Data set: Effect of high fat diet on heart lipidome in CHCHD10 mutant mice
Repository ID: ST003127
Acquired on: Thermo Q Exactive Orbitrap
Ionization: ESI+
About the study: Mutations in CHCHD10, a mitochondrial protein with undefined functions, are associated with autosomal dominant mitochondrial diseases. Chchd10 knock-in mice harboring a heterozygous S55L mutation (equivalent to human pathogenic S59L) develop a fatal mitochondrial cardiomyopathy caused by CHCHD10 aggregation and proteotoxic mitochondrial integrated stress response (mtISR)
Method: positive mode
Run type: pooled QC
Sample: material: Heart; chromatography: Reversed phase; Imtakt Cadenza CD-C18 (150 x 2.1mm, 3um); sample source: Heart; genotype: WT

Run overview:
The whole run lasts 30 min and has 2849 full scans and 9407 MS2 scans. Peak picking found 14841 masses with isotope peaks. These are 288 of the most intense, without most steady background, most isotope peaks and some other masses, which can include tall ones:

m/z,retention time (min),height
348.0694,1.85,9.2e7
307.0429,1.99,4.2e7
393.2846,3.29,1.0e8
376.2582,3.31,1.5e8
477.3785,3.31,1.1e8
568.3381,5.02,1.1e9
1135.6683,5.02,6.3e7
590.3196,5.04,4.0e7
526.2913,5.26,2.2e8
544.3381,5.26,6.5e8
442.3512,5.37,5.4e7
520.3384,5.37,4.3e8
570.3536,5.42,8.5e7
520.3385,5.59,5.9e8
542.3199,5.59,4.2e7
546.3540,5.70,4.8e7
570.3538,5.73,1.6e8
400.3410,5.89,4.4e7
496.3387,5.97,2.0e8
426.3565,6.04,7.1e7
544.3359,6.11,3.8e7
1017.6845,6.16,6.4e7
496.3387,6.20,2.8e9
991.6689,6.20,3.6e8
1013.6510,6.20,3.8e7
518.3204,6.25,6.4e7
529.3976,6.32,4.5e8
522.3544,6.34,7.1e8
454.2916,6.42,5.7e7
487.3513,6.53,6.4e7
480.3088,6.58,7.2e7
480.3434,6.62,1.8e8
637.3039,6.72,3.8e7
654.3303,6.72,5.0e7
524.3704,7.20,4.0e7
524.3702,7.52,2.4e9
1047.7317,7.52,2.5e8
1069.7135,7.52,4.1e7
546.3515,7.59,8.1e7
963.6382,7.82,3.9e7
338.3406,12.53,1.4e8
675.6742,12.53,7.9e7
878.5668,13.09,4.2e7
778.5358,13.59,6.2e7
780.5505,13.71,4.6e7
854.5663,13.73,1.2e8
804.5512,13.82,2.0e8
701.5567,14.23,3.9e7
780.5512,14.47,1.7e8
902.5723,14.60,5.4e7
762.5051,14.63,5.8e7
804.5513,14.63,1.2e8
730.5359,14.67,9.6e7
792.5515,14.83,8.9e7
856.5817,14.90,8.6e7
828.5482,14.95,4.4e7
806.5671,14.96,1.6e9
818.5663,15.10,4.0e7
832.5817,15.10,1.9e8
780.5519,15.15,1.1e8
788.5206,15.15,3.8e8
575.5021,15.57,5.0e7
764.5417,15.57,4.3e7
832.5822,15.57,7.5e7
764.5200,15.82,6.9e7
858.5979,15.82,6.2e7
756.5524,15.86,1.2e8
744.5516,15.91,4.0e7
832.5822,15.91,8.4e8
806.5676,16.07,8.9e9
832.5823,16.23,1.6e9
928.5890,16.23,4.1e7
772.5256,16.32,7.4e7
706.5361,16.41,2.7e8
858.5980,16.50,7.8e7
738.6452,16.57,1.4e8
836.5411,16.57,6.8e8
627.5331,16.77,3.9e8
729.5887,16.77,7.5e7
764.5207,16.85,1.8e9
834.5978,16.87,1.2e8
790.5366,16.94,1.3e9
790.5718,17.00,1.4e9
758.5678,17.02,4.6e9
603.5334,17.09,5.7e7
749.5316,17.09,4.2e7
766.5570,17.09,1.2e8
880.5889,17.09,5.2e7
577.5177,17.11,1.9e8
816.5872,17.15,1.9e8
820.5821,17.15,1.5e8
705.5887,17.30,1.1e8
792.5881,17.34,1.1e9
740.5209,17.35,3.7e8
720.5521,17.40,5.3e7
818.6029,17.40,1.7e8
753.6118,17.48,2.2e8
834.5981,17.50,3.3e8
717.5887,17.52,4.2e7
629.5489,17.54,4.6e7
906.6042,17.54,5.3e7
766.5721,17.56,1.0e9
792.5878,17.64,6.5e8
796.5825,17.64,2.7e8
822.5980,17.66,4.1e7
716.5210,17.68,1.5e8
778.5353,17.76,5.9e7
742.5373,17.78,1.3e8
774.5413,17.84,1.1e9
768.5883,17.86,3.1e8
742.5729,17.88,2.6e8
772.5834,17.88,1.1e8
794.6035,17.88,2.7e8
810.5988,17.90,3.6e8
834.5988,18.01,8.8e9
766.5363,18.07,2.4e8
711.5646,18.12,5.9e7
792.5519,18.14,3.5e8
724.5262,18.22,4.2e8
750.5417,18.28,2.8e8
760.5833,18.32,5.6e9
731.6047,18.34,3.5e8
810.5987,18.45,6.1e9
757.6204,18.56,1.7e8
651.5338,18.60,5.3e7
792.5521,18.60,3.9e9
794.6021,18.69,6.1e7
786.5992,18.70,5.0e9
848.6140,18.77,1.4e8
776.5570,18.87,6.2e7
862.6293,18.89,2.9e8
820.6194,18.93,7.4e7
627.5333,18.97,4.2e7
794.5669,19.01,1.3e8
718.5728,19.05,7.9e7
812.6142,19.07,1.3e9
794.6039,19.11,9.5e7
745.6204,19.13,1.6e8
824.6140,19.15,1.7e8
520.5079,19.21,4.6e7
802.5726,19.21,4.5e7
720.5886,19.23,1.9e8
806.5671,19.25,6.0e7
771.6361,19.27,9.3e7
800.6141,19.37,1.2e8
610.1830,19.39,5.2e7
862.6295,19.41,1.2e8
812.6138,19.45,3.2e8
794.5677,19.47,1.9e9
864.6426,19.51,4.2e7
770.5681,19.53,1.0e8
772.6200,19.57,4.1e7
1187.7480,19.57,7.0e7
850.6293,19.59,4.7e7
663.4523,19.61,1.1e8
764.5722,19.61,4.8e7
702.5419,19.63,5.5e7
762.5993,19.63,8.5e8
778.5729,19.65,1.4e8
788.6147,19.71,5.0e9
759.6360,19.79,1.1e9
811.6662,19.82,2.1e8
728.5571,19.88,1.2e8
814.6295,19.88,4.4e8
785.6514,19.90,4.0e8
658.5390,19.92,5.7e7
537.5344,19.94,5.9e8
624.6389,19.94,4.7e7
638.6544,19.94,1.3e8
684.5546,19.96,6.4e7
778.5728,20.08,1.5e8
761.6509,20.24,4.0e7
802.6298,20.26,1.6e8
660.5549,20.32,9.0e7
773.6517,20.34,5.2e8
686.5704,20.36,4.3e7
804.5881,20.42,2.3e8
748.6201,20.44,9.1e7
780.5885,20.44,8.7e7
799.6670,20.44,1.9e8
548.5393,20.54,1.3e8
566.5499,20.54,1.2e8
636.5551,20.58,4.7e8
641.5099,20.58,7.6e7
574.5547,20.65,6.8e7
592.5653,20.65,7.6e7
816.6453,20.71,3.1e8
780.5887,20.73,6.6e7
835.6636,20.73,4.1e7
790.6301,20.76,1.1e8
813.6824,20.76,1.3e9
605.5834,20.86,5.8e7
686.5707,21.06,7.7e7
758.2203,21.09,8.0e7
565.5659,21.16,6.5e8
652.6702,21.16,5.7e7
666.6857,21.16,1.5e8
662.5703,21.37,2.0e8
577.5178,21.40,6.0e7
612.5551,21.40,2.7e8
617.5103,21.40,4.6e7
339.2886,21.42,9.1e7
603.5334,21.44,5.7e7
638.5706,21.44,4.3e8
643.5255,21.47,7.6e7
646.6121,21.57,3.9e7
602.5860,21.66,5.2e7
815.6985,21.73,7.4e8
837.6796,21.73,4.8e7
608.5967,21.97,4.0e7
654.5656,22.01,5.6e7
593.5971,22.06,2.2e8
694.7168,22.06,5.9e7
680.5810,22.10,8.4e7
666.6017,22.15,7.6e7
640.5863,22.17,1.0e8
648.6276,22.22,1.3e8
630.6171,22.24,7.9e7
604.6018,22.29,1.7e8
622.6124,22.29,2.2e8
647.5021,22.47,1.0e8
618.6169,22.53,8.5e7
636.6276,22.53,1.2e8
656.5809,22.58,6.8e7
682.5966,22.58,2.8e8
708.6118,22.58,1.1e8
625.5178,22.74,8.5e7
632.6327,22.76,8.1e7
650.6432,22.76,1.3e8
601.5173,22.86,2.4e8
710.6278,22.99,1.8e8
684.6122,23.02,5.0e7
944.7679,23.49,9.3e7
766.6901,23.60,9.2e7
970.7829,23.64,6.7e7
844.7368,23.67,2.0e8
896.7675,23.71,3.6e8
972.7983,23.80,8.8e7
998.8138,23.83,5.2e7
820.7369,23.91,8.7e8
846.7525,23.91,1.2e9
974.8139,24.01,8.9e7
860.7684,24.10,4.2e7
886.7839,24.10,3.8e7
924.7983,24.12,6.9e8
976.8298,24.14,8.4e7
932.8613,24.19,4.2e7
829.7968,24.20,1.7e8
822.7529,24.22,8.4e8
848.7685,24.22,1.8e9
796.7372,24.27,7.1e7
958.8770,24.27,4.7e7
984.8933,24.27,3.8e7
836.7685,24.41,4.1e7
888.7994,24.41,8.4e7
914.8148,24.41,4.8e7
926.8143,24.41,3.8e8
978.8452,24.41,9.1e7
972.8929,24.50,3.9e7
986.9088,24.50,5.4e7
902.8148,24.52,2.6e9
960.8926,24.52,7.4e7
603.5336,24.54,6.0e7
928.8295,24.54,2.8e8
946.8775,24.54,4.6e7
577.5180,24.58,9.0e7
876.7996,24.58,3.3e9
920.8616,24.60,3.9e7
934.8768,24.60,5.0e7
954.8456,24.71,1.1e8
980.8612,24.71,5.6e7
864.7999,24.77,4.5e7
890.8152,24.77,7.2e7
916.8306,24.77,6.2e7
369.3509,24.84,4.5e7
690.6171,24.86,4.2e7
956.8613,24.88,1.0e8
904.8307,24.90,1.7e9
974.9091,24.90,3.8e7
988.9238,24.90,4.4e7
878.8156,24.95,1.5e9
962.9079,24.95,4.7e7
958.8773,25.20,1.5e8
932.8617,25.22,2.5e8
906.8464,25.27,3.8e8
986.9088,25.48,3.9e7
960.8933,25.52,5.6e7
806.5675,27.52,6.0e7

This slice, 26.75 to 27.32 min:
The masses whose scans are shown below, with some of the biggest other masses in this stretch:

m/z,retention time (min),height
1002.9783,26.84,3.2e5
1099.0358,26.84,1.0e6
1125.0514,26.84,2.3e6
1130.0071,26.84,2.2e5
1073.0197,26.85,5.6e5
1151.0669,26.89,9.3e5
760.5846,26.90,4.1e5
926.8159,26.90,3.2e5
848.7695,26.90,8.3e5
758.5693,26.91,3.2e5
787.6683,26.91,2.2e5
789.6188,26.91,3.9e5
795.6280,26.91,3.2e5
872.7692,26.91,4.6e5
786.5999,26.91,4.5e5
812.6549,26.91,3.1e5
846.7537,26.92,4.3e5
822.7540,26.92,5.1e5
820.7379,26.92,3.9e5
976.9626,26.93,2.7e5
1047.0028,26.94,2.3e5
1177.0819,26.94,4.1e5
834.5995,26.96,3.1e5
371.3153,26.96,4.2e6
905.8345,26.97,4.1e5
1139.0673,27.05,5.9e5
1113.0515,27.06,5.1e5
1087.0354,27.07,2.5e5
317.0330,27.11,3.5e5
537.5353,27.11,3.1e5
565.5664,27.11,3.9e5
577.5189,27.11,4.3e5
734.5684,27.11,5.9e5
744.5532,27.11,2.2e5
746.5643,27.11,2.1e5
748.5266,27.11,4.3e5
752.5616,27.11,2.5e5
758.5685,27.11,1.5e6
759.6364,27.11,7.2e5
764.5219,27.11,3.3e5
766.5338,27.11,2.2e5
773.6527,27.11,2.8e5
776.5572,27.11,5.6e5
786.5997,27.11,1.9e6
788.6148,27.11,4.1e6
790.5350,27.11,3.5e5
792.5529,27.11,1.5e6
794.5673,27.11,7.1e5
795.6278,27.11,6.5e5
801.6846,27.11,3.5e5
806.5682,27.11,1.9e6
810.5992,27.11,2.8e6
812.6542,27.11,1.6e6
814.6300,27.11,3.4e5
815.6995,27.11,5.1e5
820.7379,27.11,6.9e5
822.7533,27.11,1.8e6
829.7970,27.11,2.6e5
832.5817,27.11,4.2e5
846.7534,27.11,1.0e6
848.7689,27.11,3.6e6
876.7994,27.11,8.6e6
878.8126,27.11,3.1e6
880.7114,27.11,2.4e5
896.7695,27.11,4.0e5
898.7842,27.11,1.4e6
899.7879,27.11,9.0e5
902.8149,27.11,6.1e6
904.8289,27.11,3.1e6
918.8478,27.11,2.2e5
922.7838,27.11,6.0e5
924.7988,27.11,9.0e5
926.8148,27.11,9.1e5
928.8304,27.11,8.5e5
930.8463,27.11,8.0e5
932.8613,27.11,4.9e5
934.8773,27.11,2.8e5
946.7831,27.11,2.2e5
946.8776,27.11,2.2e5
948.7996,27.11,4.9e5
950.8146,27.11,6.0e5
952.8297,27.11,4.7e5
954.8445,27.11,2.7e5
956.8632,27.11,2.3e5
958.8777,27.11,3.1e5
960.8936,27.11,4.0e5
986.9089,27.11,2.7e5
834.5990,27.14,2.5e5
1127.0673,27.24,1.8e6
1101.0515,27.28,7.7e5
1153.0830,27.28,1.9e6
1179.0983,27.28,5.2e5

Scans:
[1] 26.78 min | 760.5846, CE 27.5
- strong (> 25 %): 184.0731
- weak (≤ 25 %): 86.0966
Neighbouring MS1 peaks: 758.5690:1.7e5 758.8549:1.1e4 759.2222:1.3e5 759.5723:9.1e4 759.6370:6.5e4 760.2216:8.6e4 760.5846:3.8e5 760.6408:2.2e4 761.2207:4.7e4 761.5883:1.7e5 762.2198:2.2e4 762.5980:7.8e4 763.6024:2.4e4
PC 34:1, C42H82NO8P, [M+H]+; phosphatidylcholine by its class-specific fragments. Sum composition; the individual chains are not resolved.
Peaks:
m/z 86.0966 C5H12N+

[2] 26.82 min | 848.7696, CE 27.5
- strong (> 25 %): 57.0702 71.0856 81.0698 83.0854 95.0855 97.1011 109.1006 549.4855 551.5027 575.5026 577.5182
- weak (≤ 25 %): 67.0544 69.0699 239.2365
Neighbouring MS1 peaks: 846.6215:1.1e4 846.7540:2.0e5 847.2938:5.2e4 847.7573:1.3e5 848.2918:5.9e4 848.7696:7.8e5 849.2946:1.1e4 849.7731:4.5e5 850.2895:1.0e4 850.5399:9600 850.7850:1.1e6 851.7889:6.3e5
[M+NH4]+ of TG 50:2, C53H98O6 (rule-based lipid annotation). Only the total of carbons and double bonds is known.
Peaks:
m/z 577.5182 C37H69O4+
m/z 575.5026 C37H67O4+
m/z 551.5027 C35H67O4+
m/z 549.4855 C35H65O4+
m/z 239.2365 C16H31O+
m/z 109.1006 C8H13+
m/z 97.1011 C7H13+
m/z 95.0855 C7H11+
m/z 83.0854 C6H11+
m/z 81.0698 C6H9+
m/z 71.0856 C5H11+
m/z 69.0699 C5H9+
m/z 67.0544 C5H7+
m/z 57.0702 C4H9+

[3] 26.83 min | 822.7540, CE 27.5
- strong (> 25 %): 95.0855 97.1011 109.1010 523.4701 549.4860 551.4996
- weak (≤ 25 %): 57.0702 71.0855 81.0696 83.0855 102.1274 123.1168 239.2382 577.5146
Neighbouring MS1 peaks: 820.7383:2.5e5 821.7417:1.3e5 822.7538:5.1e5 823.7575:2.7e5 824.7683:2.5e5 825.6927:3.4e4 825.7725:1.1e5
Ion formula C51H100NO6+; adduct and structure open. Confidence 1.00.
Peaks:
m/z 549.4860 C35H65O4+
m/z 523.4701 C33H63O4+
m/z 123.1168 C9H15+
m/z 109.1010 C8H13+
m/z 97.1011 C7H13+
m/z 95.0855 C7H11+
m/z 83.0855 C6H11+
m/z 81.0696 C6H9+
m/z 71.0855 C5H11+
m/z 57.0702 C4H9+

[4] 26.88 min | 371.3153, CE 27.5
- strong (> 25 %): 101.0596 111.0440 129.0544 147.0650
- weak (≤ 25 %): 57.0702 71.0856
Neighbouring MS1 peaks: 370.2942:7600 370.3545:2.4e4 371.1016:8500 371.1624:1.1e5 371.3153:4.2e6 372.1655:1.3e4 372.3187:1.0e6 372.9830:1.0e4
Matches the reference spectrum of Di(2-ethylhexyl) adipate. Formula C22H42O4, ion [M+H]+, structure CCCCC(CC)COC(=O)CCCCC(=O)OCC(CC)CCCC. Stereochemistry is not determined. (Lipids and lipid-like molecules > Fatty Acyls).
Peaks:
m/z 147.0650 C6H11O4+
m/z 129.0544 C6H9O3+
m/z 111.0440 C6H7O2+
m/z 101.0596 C5H9O2+
m/z 71.0856 C5H11+
m/z 57.0702 C4H9+ (*CCCC)

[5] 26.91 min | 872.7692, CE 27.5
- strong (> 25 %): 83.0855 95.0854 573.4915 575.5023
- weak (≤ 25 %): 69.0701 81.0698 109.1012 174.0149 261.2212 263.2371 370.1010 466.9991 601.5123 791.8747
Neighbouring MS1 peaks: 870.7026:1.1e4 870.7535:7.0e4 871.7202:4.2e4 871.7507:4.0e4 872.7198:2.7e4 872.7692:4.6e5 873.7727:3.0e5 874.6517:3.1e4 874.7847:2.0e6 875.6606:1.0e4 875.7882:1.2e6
Ion formula probably C55H102NO6+.
Peaks:
m/z 575.5023 C37H67O4+
m/z 263.2371 C18H31O+
m/z 261.2212 C18H29O+
m/z 174.0149 C6H6O6+•
m/z 109.1012 C8H13+
m/z 95.0854 C7H11+
m/z 83.0855 C6H11+
m/z 81.0698 C6H9+
m/z 69.0701 C5H9+

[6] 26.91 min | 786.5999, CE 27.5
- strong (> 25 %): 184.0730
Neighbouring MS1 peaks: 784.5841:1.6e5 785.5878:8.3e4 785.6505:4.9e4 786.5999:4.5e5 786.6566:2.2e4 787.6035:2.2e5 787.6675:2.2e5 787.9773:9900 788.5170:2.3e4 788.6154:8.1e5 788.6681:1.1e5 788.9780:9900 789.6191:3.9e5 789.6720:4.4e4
Fragments are those of a phosphatidylcholine. Mass fits PC 36:2, C44H84NO8P, as [M+H]+.

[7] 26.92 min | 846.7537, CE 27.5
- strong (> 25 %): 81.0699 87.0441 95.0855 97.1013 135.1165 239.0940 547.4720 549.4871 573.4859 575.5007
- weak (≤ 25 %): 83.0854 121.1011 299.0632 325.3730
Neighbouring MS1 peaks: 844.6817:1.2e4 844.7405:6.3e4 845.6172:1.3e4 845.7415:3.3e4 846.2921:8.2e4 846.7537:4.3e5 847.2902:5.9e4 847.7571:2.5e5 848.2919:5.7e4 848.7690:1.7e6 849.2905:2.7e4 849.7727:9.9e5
Ion formula C53H100NO6+; adduct and structure open. Confidence 0.98. Likely class: Glycerolipids.
Peaks:
m/z 575.5007 C37H67O4+
m/z 573.4859 C37H65O4+
m/z 549.4871 C35H65O4+
m/z 547.4720 C35H63O4+
m/z 135.1165 C10H15+
m/z 121.1011 C9H13+
m/z 97.1013 C7H13+
m/z 95.0855 C7H11+
m/z 87.0441 C4H7O2+
m/z 83.0854 C6H11+
m/z 81.0699 C6H9+

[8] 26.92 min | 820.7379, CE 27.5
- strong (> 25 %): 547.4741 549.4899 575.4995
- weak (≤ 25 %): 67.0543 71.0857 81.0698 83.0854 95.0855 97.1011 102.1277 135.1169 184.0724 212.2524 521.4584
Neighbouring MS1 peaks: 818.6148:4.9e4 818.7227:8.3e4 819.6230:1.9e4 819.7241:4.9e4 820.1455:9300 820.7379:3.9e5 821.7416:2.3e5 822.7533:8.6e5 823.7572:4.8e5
Ion formula C51H98NO6+; adduct and structure open.

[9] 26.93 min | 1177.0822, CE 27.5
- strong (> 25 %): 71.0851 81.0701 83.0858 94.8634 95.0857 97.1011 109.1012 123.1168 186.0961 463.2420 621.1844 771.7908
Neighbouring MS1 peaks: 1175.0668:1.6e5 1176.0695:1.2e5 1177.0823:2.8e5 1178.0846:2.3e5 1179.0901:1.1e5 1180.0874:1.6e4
Ion formula probably C77H142NO6+. Confidence 0.55.
Peaks:
m/z 123.1168 C9H15+
m/z 109.1012 C8H13+
m/z 97.1011 C7H13+
m/z 95.0857 C7H11+
m/z 83.0858 C6H11+
m/z 81.0701 C6H9+
m/z 71.0851 C5H11+

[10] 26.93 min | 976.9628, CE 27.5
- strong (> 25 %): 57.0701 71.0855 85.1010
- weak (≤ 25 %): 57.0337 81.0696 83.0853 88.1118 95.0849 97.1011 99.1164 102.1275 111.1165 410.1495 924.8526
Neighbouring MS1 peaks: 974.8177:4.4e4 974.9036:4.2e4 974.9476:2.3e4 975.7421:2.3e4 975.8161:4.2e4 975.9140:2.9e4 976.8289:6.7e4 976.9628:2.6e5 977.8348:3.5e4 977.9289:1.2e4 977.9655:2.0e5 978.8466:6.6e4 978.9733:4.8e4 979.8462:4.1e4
Fragments with one fitting formula: 111.1165 C8H15+, 102.1275 C6H16N+, 99.1164 C7H15+, 97.1011 C7H13+, 95.0849 C7H11+, 88.1118 C5H14N+, 85.1010 C6H13+, 83.0853 C6H11+, 81.0696 C6H9+, 71.0855 C5H11+, 57.0701 C4H9+, 57.0337 C3H5O+.

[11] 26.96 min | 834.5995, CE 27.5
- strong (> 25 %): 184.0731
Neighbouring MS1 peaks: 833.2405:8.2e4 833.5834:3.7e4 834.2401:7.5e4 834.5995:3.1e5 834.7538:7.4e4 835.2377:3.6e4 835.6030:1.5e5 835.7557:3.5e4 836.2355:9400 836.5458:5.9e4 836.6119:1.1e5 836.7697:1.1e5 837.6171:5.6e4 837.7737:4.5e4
Level 3: PC 40:6 | C48H84NO8P | [M+H]+.

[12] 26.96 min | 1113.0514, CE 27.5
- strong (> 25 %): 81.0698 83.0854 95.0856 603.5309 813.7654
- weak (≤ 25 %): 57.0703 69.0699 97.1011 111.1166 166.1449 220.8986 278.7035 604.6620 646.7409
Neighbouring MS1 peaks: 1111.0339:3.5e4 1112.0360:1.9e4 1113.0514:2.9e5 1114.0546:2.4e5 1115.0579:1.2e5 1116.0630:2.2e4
C72H138NO6+; most likely C72H134O6 as [M+NH4]+. No structure assigned. Confidence 0.91. Likely class: Glycerolipids. A better scan would help confirm this.
Peaks:
m/z 813.7654 C54H101O4+
m/z 111.1166 C8H15+
m/z 97.1011 C7H13+
m/z 95.0856 C7H11+
m/z 83.0854 C6H11+
m/z 81.0698 C6H9+
m/z 69.0699 C5H9+
m/z 57.0703 C4H9+

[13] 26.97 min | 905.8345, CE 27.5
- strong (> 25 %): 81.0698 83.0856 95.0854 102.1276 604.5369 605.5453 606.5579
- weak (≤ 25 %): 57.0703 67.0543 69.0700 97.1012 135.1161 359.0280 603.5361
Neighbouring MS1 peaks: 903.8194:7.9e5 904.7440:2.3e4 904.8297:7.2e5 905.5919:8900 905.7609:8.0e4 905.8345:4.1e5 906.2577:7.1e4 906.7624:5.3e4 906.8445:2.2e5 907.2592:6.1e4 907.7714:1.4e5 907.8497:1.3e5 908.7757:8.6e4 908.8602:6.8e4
Fragments with one fitting formula: 135.1161 C10H15+, 102.1276 C6H16N+, 97.1012 C7H13+, 95.0854 C7H11+, 83.0856 C6H11+, 81.0698 C6H9+, 69.0700 C5H9+, 67.0543 C5H7+, 57.0703 C4H9+.

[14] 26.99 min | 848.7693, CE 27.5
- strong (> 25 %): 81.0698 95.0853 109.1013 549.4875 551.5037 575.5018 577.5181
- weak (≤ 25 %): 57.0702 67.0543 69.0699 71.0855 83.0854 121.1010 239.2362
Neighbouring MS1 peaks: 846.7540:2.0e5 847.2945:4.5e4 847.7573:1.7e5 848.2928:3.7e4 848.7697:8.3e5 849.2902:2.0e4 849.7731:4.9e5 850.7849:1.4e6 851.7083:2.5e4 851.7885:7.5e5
Level 3: TG 50:2 | C53H98O6 | [M+NH4]+. Only the total of carbons and double bonds is known.
Peaks:
m/z 577.5181 C37H69O4+
m/z 575.5018 C37H67O4+
m/z 551.5037 C35H67O4+
m/z 549.4875 C35H65O4+
m/z 239.2362 C16H31O+
m/z 121.1010 C9H13+
m/z 109.1013 C8H13+
m/z 95.0853 C7H11+
m/z 83.0854 C6H11+
m/z 81.0698 C6H9+
m/z 71.0855 C5H11+
m/z 69.0699 C5H9+
m/z 67.0543 C5H7+
m/z 57.0702 C4H9+

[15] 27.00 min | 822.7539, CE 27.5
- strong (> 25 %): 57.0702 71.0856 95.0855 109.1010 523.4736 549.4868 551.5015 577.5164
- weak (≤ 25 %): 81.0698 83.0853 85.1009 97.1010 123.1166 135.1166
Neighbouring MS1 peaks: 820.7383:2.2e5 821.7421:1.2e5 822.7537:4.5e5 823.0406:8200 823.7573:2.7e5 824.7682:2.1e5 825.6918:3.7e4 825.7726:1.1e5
Lipid: TG 48:1 (C51H96O6, [M+NH4]+). Only the total of carbons and double bonds is known.
Peaks:
m/z 577.5164 C37H69O4+
m/z 551.5015 C35H67O4+
m/z 549.4868 C35H65O4+
m/z 135.1166 C10H15+
m/z 123.1166 C9H15+
m/z 109.1010 C8H13+
m/z 97.1010 C7H13+
m/z 95.0855 C7H11+
m/z 85.1009 C6H13+
m/z 83.0853 C6H11+
m/z 81.0698 C6H9+
m/z 71.0856 C5H11+
m/z 57.0702 C4H9+

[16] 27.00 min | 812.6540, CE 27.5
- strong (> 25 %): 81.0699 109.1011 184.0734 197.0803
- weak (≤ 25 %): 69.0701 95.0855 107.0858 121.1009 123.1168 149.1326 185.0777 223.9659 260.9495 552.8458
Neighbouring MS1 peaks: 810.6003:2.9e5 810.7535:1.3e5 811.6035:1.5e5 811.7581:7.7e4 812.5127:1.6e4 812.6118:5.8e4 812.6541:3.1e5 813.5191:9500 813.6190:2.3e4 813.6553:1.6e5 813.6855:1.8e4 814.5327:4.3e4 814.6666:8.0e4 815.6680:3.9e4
Precursor ion composition C47H91NO7P+; no structure assigned.
Peaks:
m/z 197.0803 C10H13O4+
m/z 149.1326 C11H17+
m/z 123.1168 C9H15+
m/z 121.1009 C9H13+
m/z 109.1011 C8H13+
m/z 107.0858 C8H11+
m/z 95.0855 C7H11+
m/z 81.0699 C6H9+
m/z 69.0701 C5H9+

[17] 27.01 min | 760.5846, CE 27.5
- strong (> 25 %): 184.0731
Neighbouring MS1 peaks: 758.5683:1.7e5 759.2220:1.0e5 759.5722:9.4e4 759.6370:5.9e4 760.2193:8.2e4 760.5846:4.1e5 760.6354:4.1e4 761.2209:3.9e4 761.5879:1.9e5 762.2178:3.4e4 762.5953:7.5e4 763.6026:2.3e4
Level 3: PC 34:1 | C42H82NO8P | [M+H]+. Sum composition; the individual chains are not resolved.

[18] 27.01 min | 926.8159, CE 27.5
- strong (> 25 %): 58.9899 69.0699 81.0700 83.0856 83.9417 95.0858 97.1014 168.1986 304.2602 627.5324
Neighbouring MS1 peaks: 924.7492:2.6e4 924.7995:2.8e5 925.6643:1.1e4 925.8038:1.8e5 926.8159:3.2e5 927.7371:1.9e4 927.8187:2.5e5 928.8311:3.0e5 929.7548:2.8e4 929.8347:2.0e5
Ion formula probably C59H108NO6+.
Peaks:
m/z 627.5324 C41H71O4+
m/z 97.1014 C7H13+
m/z 95.0858 C7H11+
m/z 83.0856 C6H11+
m/z 81.0700 C6H9+
m/z 69.0699 C5H9+

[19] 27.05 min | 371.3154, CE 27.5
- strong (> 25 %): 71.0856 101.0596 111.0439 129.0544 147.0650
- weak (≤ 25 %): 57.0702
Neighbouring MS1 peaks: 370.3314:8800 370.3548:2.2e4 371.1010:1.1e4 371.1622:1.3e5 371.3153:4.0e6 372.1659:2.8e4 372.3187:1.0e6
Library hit: Di(2-ethylhexyl) adipate; C22H42O4; [M+H]+; CCCCC(CC)COC(=O)CCCCC(=O)OCC(CC)CCCC. Compound class: Fatty Acyls.
Peaks:
m/z 147.0650 C6H11O4+
m/z 129.0544 C6H9O3+
m/z 111.0439 C6H7O2+
m/z 101.0596 C5H9O2+
m/z 71.0856 C5H11+
m/z 57.0702 C4H9+ (*CCCC)

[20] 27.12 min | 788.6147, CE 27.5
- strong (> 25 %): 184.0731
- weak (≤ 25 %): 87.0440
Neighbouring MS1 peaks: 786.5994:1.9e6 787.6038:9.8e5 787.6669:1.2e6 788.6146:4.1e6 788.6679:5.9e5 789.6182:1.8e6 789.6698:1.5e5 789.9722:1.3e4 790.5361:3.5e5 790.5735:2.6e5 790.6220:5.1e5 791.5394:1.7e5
Lipid: PC 36:1 (C44H86NO8P, [M+H]+). Only the total of carbons and double bonds is known.
Peaks:
m/z 87.0440 C4H7O2+

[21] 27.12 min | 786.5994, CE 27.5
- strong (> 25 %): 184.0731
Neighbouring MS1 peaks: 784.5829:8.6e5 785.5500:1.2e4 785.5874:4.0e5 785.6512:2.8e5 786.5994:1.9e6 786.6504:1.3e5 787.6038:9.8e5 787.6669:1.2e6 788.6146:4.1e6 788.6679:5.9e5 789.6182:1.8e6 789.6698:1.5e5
Level 3: PC 36:2 | C44H84NO8P | [M+H]+.

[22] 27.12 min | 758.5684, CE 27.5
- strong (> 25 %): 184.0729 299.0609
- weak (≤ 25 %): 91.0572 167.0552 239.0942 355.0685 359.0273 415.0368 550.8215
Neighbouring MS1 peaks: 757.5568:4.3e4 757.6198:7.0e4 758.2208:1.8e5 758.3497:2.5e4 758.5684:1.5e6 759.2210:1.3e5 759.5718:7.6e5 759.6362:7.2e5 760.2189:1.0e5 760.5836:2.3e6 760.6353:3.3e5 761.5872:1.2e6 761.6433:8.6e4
PC 34:2, C42H80NO8P, [M+H]+; phosphatidylcholine by its class-specific fragments.

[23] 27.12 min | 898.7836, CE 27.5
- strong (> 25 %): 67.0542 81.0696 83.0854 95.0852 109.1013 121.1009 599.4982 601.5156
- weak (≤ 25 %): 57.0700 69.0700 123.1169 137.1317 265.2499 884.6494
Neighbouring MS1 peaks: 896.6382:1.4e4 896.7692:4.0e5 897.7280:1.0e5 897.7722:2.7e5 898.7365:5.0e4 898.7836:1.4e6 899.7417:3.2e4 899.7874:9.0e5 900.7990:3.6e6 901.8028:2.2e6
Ion formula probably C57H104NO6+.
Peaks:
m/z 137.1317 C10H17+
m/z 123.1169 C9H15+
m/z 121.1009 C9H13+
m/z 109.1013 C8H13+
m/z 95.0852 C7H11+
m/z 83.0854 C6H11+
m/z 81.0696 C6H9+
m/z 69.0700 C5H9+
m/z 67.0542 C5H7+
m/z 57.0700 C4H9+

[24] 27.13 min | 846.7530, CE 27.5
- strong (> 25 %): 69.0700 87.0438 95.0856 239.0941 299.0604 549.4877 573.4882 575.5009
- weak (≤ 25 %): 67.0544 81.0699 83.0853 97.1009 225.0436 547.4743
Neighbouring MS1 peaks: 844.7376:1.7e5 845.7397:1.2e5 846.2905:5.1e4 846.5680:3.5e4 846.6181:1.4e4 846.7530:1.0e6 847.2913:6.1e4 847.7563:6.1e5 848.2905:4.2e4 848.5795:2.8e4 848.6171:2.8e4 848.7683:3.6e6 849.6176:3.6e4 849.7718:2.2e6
Ion formula C53H100NO6+; adduct and structure open. Confidence 0.98. Likely class: Glycerolipids.
Peaks:
m/z 575.5009 C37H67O4+
m/z 573.4882 C37H65O4+
m/z 549.4877 C35H65O4+
m/z 97.1009 C7H13+
m/z 95.0856 C7H11+
m/z 87.0438 C4H7O2+
m/z 83.0853 C6H11+
m/z 81.0699 C6H9+
m/z 69.0700 C5H9+
m/z 67.0544 C5H7+

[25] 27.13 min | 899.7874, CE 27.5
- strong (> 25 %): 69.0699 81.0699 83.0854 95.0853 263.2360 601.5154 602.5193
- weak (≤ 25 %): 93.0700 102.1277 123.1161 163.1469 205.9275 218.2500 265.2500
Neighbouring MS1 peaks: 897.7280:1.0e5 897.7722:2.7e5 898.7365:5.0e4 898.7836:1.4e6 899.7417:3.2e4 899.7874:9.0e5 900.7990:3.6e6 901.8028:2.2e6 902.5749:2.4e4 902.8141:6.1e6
Ion formula probably C57H104NO6+.

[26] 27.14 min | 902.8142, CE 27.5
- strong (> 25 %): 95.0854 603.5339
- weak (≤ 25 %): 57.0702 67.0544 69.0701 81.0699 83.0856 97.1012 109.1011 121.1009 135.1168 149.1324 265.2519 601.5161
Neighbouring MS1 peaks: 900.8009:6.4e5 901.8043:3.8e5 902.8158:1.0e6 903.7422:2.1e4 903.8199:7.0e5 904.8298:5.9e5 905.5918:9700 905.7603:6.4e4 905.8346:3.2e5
[M+NH4]+ of TG 54:3, C57H104O6 (rule-based lipid annotation). Only the total of carbons and double bonds is known.
Peaks:
m/z 603.5339 C39H71O4+
m/z 601.5161 C39H69O4+
m/z 265.2519 C18H33O+
m/z 149.1324 C11H17+
m/z 135.1168 C10H15+
m/z 121.1009 C9H13+
m/z 109.1011 C8H13+
m/z 97.1012 C7H13+
m/z 95.0854 C7H11+
m/z 83.0856 C6H11+
m/z 81.0699 C6H9+
m/z 69.0701 C5H9+
m/z 67.0544 C5H7+
m/z 57.0702 C4H9+

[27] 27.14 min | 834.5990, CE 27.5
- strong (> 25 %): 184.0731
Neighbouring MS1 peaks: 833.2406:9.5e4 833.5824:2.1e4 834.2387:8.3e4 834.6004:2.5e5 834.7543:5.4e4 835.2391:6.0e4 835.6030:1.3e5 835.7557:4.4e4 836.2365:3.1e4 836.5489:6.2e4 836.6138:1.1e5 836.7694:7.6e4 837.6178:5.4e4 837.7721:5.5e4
Lipid: PC 40:6 (C48H84NO8P, [M+H]+).

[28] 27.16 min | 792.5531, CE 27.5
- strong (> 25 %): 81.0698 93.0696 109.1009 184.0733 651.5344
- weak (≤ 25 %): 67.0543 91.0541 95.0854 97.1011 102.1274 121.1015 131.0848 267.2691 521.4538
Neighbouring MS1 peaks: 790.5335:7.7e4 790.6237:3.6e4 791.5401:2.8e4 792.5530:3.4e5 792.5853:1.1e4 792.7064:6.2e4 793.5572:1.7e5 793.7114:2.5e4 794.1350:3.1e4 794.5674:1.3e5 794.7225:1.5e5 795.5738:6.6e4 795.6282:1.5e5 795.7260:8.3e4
Ion formula C45H79NO8P+; adduct and structure open. Confidence 0.98. Likely class: Glycerophospholipids.
Peaks:
m/z 651.5344 C43H71O4+
m/z 521.4538 C33H61O4+
m/z 131.0848 C10H11+
m/z 121.1015 C9H13+
m/z 109.1009 C8H13+
m/z 102.1274 C6H16N+
m/z 97.1011 C7H13+
m/z 95.0854 C7H11+
m/z 93.0696 C7H9+
m/z 91.0541 C7H7+
m/z 81.0698 C6H9+
m/z 67.0543 C5H7+

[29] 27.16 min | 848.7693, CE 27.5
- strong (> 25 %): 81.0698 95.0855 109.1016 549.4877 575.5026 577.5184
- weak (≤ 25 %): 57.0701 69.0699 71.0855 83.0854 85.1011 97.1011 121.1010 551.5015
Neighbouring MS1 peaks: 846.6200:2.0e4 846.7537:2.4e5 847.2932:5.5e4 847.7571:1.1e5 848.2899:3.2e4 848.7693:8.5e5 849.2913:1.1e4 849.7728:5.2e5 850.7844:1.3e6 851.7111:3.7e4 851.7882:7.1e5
triacylglycerol; TG 50:2; C53H98O6; [M+NH4]+. Sum composition; the individual chains are not resolved.
Peaks:
m/z 577.5184 C37H69O4+
m/z 575.5026 C37H67O4+
m/z 551.5015 C35H67O4+
m/z 549.4877 C35H65O4+
m/z 121.1010 C9H13+
m/z 109.1016 C8H13+
m/z 97.1011 C7H13+
m/z 95.0855 C7H11+
m/z 85.1011 C6H13+
m/z 83.0854 C6H11+
m/z 81.0698 C6H9+
m/z 71.0855 C5H11+
m/z 69.0699 C5H9+
m/z 57.0701 C4H9+

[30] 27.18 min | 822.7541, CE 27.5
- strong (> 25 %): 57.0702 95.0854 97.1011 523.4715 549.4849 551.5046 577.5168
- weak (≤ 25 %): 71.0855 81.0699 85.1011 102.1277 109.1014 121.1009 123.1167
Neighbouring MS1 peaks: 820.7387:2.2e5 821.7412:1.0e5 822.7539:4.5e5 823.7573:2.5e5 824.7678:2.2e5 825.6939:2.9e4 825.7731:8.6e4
Ion formula C51H100NO6+; adduct and structure open. Confidence 1.00.
Peaks:
m/z 577.5168 C37H69O4+
m/z 551.5046 C35H67O4+
m/z 549.4849 C35H65O4+
m/z 523.4715 C33H63O4+
m/z 123.1167 C9H15+
m/z 121.1009 C9H13+
m/z 109.1014 C8H13+
m/z 97.1011 C7H13+
m/z 95.0854 C7H11+
m/z 85.1011 C6H13+
m/z 81.0699 C6H9+
m/z 71.0855 C5H11+
m/z 57.0702 C4H9+

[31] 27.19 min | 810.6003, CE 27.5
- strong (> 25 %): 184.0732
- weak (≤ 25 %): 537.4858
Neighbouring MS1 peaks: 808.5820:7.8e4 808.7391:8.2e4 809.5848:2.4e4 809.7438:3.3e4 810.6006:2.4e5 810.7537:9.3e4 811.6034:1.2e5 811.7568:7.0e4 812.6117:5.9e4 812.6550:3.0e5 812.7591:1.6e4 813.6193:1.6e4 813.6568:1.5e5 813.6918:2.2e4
Fragments are those of a phosphatidylcholine. Mass fits PC 38:4, C46H84NO8P, as [M+H]+. Sum composition; the individual chains are not resolved.
Peaks:
m/z 537.4858 C34H65O4+

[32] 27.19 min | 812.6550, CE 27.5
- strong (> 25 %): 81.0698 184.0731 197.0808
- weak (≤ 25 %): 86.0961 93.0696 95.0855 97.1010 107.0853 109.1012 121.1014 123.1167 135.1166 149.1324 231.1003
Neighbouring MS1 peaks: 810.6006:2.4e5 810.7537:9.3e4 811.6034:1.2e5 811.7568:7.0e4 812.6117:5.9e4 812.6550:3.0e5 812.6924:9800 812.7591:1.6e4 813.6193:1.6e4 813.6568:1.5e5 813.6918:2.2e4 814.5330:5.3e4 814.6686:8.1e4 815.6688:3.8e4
The ion is best explained as C47H91NO7P+.
Peaks:
m/z 231.1003 C14H15O3+
m/z 197.0808 C10H13O4+
m/z 149.1324 C11H17+
m/z 135.1166 C10H15+
m/z 123.1167 C9H15+
m/z 121.1014 C9H13+
m/z 109.1012 C8H13+
m/z 107.0853 C8H11+
m/z 97.1010 C7H13+
m/z 95.0855 C7H11+
m/z 93.0696 C7H9+
m/z 86.0961 C5H12N+
m/z 81.0698 C6H9+

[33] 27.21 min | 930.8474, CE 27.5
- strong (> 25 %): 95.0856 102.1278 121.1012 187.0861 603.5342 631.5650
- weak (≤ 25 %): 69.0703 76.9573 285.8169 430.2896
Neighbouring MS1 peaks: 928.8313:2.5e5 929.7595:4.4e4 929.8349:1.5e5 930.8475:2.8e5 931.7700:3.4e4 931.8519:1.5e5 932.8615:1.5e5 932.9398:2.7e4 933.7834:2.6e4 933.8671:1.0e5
Ion formula C59H112NO6+; adduct and structure open. Confidence 0.97. Likely class: Glycerolipids.
Peaks:
m/z 631.5650 C41H75O4+
m/z 603.5342 C39H71O4+
m/z 121.1012 C9H13+
m/z 95.0856 C7H11+
m/z 69.0703 C5H9+

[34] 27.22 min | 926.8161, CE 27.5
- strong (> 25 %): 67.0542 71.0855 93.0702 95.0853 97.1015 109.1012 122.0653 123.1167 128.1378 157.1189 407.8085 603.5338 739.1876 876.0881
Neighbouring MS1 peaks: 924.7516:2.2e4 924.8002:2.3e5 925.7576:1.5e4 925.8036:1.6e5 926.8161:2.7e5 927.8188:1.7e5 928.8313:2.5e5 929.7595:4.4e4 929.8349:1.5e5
Ion formula probably C59H108NO6+.
Peaks:
m/z 603.5338 C39H71O4+
m/z 123.1167 C9H15+
m/z 109.1012 C8H13+
m/z 97.1015 C7H13+
m/z 95.0853 C7H11+
m/z 93.0702 C7H9+
m/z 71.0855 C5H11+
m/z 67.0542 C5H7+

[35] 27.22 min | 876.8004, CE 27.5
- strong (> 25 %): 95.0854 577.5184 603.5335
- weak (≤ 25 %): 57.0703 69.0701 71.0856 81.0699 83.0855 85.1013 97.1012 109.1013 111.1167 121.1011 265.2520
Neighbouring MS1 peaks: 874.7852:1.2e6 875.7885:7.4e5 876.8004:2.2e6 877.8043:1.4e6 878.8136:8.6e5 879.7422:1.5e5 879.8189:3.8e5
triacylglycerol; TG 52:2; C55H102O6; [M+NH4]+.
Peaks:
m/z 603.5335 C39H71O4+
m/z 577.5184 C37H69O4+
m/z 265.2520 C18H33O+
m/z 121.1011 C9H13+
m/z 111.1167 C8H15+
m/z 109.1013 C8H13+
m/z 97.1012 C7H13+
m/z 95.0854 C7H11+
m/z 85.1013 C6H13+
m/z 83.0855 C6H11+
m/z 81.0699 C6H9+
m/z 71.0856 C5H11+
m/z 69.0701 C5H9+
m/z 57.0703 C4H9+

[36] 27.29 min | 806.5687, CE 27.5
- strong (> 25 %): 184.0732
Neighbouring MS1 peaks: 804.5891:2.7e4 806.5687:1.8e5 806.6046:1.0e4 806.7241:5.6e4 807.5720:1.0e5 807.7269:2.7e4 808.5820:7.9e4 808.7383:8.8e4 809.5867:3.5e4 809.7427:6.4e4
Level 3: PC 38:6 | C46H80NO8P | [M+H]+.

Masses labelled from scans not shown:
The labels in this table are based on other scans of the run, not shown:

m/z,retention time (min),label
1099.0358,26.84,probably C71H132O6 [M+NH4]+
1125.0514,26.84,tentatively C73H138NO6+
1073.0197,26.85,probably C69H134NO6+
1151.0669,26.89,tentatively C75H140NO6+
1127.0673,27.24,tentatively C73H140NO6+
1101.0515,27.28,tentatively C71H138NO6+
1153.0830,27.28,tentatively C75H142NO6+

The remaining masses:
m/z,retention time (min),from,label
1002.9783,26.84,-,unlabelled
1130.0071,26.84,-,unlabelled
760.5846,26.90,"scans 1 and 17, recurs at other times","PC 34:1, C42H82NO8P [M+H]+ (perhaps background, or a peak's tail)"
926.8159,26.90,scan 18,tentatively C59H108NO6+
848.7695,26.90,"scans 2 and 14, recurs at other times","TG 50:2, C53H98O6 [M+NH4]+ (perhaps background, or a peak's tail)"
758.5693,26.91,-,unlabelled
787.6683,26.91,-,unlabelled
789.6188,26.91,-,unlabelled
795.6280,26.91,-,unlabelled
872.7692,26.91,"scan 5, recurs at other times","tentatively C55H102NO6+ (perhaps background, or a peak's tail)"
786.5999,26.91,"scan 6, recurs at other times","PC 36:2, C44H84NO8P [M+H]+ (perhaps background, or a peak's tail)"
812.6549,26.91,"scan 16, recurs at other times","C47H91NO7P+ (perhaps background, or a peak's tail)"
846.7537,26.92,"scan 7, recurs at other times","C53H100NO6+ (perhaps background, or a peak's tail)"
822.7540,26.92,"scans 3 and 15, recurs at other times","TG 48:1, C51H96O6 [M+NH4]+ (perhaps background, or a peak's tail)"
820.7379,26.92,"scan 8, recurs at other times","probably C51H98NO6+ (perhaps background, or a peak's tail)"
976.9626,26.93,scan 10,unlabelled
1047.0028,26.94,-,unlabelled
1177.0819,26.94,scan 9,tentatively C77H142NO6+
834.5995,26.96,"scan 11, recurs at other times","PC 40:6, C48H84NO8P [M+H]+ (perhaps background, or a peak's tail)"
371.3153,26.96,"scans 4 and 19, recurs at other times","putatively Di(2-ethylhexyl) adipate, C22H42O4 [M+H]+, usually a lab contaminant (perhaps background, or a peak's tail)"
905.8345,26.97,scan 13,unlabelled
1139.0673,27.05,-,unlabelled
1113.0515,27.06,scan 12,probably C72H134O6 [M+NH4]+
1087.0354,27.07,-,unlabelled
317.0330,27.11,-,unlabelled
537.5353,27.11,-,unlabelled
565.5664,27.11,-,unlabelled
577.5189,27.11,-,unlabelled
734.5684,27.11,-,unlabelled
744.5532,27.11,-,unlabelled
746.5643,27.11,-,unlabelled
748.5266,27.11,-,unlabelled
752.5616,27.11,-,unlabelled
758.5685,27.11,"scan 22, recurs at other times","PC 34:2, C42H80NO8P [M+H]+ (perhaps background, or a peak's tail)"
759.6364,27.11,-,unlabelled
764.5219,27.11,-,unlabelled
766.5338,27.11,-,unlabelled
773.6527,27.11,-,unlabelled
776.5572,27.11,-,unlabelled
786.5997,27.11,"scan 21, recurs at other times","PC 36:2, C44H84NO8P [M+H]+ (perhaps background, or a peak's tail)"
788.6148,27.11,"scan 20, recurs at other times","PC 36:1, C44H86NO8P [M+H]+ (perhaps background, or a peak's tail)"
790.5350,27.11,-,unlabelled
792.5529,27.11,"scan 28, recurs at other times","C45H79NO8P+ (perhaps background, or a peak's tail)"
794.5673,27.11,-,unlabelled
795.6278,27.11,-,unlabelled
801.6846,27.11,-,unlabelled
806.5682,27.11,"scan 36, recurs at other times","PC 38:6, C46H80NO8P [M+H]+ (perhaps background, or a peak's tail)"
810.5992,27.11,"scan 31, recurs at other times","PC 38:4, C46H84NO8P [M+H]+ (perhaps background, or a peak's tail)"
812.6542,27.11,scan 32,C47H91NO7P+
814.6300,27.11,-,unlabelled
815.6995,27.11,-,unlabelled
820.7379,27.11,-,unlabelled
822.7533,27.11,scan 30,C51H100NO6+
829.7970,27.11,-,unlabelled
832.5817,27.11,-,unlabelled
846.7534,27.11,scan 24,C53H100NO6+
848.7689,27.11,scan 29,"TG 50:2, C53H98O6 [M+NH4]+"
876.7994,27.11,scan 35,"TG 52:2, C55H102O6 [M+NH4]+"
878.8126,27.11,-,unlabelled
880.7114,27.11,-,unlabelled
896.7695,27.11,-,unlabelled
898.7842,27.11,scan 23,tentatively C57H104NO6+
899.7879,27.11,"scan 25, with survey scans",probably an isotope peak of 898.7842
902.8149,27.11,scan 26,"TG 54:3, C57H104O6 [M+NH4]+"
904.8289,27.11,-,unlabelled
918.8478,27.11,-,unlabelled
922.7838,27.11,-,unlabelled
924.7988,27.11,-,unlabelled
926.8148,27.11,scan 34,tentatively C59H108NO6+
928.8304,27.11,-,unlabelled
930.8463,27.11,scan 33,C59H112NO6+
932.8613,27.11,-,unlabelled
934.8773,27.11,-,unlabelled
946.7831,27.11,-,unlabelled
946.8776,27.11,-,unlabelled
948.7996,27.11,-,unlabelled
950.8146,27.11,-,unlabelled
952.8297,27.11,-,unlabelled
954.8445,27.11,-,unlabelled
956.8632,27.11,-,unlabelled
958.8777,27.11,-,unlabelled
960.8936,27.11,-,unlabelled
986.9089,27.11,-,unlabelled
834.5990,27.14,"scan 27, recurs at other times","PC 40:6, C48H84NO8P [M+H]+ (perhaps background, or a peak's tail)"
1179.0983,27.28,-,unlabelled